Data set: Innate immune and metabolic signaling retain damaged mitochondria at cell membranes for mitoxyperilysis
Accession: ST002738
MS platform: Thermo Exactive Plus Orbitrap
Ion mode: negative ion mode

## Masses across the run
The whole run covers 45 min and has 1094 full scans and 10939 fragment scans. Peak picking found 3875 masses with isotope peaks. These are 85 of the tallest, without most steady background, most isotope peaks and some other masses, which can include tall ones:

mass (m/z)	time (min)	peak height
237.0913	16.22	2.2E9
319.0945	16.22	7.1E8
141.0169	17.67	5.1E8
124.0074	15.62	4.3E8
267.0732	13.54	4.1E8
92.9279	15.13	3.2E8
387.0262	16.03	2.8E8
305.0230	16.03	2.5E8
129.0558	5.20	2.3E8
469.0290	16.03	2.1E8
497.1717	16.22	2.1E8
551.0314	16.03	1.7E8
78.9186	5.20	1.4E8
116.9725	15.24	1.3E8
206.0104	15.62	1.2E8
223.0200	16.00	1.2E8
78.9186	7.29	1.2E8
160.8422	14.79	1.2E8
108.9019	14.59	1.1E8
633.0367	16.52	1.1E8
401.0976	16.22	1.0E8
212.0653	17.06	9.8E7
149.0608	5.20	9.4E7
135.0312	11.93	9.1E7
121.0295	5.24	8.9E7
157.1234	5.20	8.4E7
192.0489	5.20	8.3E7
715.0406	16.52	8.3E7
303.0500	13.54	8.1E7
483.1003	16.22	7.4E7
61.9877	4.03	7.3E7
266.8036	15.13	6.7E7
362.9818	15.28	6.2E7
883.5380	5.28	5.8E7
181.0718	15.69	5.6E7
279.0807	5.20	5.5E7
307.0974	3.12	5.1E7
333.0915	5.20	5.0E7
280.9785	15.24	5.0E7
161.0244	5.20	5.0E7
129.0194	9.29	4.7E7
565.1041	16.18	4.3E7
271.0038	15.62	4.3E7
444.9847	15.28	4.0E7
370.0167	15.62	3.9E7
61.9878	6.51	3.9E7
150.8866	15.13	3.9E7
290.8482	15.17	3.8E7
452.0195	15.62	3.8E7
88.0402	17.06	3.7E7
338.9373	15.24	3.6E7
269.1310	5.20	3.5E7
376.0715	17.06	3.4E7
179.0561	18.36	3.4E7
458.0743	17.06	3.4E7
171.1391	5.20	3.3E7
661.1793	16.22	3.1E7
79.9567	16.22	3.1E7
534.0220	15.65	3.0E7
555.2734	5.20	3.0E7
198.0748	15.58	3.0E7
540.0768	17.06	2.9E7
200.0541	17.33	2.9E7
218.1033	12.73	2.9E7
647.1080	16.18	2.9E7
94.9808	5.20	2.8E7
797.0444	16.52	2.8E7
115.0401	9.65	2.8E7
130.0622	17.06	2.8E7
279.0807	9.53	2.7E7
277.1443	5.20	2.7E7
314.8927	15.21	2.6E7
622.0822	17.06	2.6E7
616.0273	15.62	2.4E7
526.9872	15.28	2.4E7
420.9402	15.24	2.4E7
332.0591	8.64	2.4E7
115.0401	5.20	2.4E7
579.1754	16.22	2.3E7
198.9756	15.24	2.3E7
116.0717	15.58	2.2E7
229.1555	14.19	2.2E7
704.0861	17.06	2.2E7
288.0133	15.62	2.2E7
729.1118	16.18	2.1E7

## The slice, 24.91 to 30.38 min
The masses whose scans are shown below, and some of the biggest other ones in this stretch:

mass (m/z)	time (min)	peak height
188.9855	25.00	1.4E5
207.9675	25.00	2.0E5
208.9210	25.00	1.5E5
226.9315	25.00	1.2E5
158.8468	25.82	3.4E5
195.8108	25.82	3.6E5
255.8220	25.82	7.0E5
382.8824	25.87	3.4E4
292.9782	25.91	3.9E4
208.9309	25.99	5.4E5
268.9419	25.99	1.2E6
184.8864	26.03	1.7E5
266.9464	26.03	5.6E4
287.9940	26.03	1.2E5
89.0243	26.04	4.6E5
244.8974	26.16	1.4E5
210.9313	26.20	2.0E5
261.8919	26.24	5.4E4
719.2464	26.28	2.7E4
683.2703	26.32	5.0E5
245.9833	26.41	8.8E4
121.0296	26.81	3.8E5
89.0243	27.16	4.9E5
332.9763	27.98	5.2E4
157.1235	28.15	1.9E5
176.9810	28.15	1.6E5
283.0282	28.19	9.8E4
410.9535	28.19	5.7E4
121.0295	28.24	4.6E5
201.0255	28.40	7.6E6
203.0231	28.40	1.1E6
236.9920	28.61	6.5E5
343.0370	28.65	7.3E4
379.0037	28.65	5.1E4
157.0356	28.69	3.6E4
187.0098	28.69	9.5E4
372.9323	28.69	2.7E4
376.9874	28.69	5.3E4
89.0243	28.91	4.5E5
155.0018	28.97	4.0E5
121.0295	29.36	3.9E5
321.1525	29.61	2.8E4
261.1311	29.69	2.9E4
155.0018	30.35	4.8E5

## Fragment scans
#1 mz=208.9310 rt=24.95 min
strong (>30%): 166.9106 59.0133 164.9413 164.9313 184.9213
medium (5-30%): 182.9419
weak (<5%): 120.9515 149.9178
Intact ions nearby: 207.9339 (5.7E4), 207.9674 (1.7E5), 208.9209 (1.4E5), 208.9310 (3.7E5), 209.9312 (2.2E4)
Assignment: Likely inorganic or metal-containing ion. Estimated probability 0.80.

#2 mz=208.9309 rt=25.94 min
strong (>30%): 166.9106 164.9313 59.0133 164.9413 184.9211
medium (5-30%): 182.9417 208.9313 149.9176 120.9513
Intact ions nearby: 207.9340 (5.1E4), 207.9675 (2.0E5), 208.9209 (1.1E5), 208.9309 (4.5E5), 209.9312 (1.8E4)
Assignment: Likely inorganic or metal-containing ion. Estimated probability 0.80.

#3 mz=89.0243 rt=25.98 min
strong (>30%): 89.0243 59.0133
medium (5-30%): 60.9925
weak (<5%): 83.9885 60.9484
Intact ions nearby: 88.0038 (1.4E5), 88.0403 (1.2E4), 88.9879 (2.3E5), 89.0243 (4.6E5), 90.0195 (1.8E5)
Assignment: Likely formula C3H6O3 ([M-H]-, ion C3H5O3-). Estimated probability 0.91.
Chance of each structure for C3H6O3 [M-H]-:
- Methoxyacetic acid, COCC(=O)O, p=30%
- 2-methyloxirane-2,3-diol, CC1(O)OC1O, p=9%
- 3-hydroxypropionic acid, O=C(O)CCO, p=8%
- something else, p=53%
Fragment ions:
- 59.0133 C2H3O2- (CH2O lost)
- 60.9925 CHO3- (C2H4 lost)
- 89.0243 precursor

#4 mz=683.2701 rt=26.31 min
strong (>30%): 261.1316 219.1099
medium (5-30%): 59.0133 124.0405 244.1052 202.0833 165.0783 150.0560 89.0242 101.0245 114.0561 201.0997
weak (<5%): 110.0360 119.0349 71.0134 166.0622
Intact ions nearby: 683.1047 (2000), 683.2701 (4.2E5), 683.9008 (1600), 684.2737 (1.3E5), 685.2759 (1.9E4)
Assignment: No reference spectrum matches. No confident formula. Low-mass fragments fit 124.0405 C6H6NO2-, 114.0561 C5H8NO2-, 101.0245 C4H5O3-, 89.0242 C3H5O3-, 59.0133 C2H3O2-.

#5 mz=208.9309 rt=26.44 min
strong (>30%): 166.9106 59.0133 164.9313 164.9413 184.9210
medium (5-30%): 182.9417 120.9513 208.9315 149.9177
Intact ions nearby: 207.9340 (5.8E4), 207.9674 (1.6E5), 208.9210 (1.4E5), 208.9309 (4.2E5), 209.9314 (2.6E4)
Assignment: Likely inorganic or metal-containing ion. Estimated probability 0.80.

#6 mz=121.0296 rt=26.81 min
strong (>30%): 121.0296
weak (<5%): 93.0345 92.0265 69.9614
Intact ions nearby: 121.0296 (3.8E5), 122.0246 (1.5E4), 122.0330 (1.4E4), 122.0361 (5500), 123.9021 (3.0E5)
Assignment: Likely formula C7H6O2 ([M-H]-, ion C7H5O2-). Estimated probability 0.93.
Fragment ions:
- 92.0265 C6H4O-•
- 93.0345 C6H5O- (CO lost)
- 121.0296 precursor

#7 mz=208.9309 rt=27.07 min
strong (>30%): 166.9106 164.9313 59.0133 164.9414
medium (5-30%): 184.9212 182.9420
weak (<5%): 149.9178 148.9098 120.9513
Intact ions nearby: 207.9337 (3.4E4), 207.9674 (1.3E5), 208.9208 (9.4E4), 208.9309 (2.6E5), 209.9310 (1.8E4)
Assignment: Likely inorganic or metal-containing ion. Estimated probability 0.80.

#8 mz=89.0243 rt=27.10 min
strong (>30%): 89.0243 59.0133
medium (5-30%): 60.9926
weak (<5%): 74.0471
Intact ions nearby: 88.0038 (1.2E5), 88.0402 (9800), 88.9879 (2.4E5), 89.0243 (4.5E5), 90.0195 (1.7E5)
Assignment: Likely formula C3H6O3 ([M-H]-, ion C3H5O3-). Estimated probability 0.91.
Chance of each structure for C3H6O3 [M-H]-:
- 3-hydroxypropionic acid, O=C(O)CCO, p=16%
- oxetane-2,2-diol, OC1(O)CCO1, p=10%
- Methoxyacetic acid, COCC(=O)O, p=8%
- 3-(hydroxymethyl)oxiran-2-ol, OCC1OC1O, p=8%
- 2-methyloxirane-2,3-diol, CC1(O)OC1O, p=7%
- something else, p=51%
Fragment ions:
- 59.0133 C2H3O2- (CH2O lost)
- 60.9926 CHO3- (C2H4 lost)
- 89.0243 precursor

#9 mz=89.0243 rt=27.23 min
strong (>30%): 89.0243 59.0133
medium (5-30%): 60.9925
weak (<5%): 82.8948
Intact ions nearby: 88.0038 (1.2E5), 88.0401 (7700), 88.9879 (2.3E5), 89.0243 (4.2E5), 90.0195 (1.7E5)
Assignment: Likely formula C3H6O3 ([M-H]-, ion C3H5O3-). Estimated probability 0.91.
Fragment ions:
- 59.0133 C2H3O2- (CH2O lost)
- 60.9925 CHO3- (C2H4 lost)
- 89.0243 precursor

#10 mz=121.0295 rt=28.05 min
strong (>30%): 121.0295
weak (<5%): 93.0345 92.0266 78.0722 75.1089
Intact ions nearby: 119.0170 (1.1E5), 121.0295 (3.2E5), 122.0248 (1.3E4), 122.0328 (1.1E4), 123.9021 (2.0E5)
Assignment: Likely formula C7H6O2 ([M-H]-, ion C7H5O2-). Estimated probability 0.98.
Chance of each structure for C7H6O2 [M-H]-:
- 3-Hydroxybenzaldehyde, O=Cc1cccc(O)c1, p=34%
- 4-hydroxybenzaldehyde, O=Cc1ccc(O)cc1, p=9%
- 2-Hydroxybenzaldehyde, O=Cc1ccccc1O, p=7%
- something else, p=50%
Fragment ions:
- 92.0266 C6H4O-•
- 93.0345 C6H5O- (CO lost)
- 121.0295 precursor

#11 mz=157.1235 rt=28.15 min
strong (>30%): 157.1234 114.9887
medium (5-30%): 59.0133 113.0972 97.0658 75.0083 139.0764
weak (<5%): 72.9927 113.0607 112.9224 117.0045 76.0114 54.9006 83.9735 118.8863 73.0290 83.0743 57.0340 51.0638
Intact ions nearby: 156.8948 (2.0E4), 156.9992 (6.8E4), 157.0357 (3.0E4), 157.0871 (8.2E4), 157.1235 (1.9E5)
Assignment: The ion is C9H17O2-. The spectrum may be mixed.

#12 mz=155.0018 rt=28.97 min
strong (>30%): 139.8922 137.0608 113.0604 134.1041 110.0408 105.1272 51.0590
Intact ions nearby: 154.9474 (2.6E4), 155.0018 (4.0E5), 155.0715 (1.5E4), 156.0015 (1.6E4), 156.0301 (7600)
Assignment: Tentative composition C3H7O5S-. A better scan would help confirm this.

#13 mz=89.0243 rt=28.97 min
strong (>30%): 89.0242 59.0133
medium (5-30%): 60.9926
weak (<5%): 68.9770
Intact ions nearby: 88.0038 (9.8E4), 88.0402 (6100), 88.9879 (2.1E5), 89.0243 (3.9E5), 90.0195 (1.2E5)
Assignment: Likely formula C3H6O3 ([M-H]-, ion C3H5O3-). Estimated probability 0.71.
Chance of each structure for C3H6O3 [M-H]-:
- 3-hydroxypropionic acid, O=C(O)CCO, p=16%
- Dihydroxyacetone, O=C(CO)CO, p=12%
- monoethyl carbonate, CCOC(=O)O, p=6%
- oxetane-2,2-diol, OC1(O)CCO1, p=4%
- Lactic acid, CC(O)C(=O)O, p=3%
- something else, p=59%
Fragment ions:
- 59.0133 C2H3O2- (CH2O lost)
- 60.9926 CHO3- (C2H4 lost)
- 89.0242 precursor

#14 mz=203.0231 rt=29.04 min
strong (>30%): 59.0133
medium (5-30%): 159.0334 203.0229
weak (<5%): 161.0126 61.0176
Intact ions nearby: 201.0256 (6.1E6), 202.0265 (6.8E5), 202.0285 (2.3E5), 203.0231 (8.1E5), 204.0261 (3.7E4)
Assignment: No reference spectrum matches. Formula candidates: C6H8N2O4P-, score 0.36; C4H11O7S-, score 0.16. Low-mass fragments fit 59.0133 C2H3O2-.

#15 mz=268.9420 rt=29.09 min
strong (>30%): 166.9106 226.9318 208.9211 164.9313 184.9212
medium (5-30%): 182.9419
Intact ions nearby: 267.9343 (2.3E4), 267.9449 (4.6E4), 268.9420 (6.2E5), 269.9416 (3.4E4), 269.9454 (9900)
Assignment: Likely inorganic or metal-containing ion. Estimated probability 0.80.

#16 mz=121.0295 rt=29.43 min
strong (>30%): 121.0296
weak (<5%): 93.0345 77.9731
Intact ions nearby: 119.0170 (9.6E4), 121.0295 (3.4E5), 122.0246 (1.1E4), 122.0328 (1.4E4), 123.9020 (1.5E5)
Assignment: Likely formula C7H6O2 ([M-H]-, ion C7H5O2-). A better scan would help confirm this. Estimated probability 0.83.
Chance of each structure for C7H6O2 [M-H]-:
- 3-Hydroxybenzaldehyde, O=Cc1cccc(O)c1, p=31%
- 2-hydroxy-4-methylidenecyclohexa-2,5-dien-1-one, C=C1C=CC(=O)C(O)=C1, p=7%
- 2-Hydroxybenzaldehyde, O=Cc1ccccc1O, p=4%
- something else, p=58%
Fragment ions:
- 93.0345 C6H5O- (CO lost)
- 121.0296 precursor

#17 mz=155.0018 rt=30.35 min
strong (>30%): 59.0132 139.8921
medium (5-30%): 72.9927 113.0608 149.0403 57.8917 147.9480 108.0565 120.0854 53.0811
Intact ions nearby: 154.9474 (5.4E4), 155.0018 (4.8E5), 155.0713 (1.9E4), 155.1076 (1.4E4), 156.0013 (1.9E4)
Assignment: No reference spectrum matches. No confident formula. Low-mass fragments fit 59.0132 C2H3O2-.

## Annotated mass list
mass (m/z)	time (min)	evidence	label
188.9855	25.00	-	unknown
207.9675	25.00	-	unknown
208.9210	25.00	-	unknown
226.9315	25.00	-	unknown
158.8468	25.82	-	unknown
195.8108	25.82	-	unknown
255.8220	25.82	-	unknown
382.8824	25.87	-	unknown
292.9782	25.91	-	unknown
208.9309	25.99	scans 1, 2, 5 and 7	probably an inorganic or metal-containing ion
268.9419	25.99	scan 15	probably an inorganic or metal-containing ion
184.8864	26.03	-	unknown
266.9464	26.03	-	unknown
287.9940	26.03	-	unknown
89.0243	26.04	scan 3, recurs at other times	probably C3H6O3 [M-H]- (perhaps background, or a peak's tail)
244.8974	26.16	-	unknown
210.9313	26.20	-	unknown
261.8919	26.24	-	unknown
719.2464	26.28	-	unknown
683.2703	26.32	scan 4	unknown
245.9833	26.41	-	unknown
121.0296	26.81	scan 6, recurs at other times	probably C7H6O2 [M-H]- (perhaps background, or a peak's tail)
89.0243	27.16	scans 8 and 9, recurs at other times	probably C3H6O3 [M-H]- (perhaps background, or a peak's tail)
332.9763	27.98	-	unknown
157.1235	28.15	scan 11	probably C9H17O2- (the spectrum may be mixed)
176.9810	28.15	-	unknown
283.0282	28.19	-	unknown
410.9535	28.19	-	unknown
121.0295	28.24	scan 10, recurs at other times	probably C7H6O2 [M-H]- (perhaps background, or a peak's tail)
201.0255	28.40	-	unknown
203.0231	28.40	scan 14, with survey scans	probably an isotope peak of 201.0255
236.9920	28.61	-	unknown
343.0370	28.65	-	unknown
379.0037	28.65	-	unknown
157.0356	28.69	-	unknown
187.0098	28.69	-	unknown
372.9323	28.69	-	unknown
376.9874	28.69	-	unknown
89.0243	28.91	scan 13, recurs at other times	probably C3H6O3 [M-H]- (perhaps background, or a peak's tail)
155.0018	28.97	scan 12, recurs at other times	tentatively C3H7O5S- (perhaps background, or a peak's tail)
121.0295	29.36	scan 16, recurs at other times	probably C7H6O2 [M-H]- (perhaps background, or a peak's tail)
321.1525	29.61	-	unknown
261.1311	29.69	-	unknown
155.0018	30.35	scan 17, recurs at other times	unknown (perhaps background, or a peak's tail)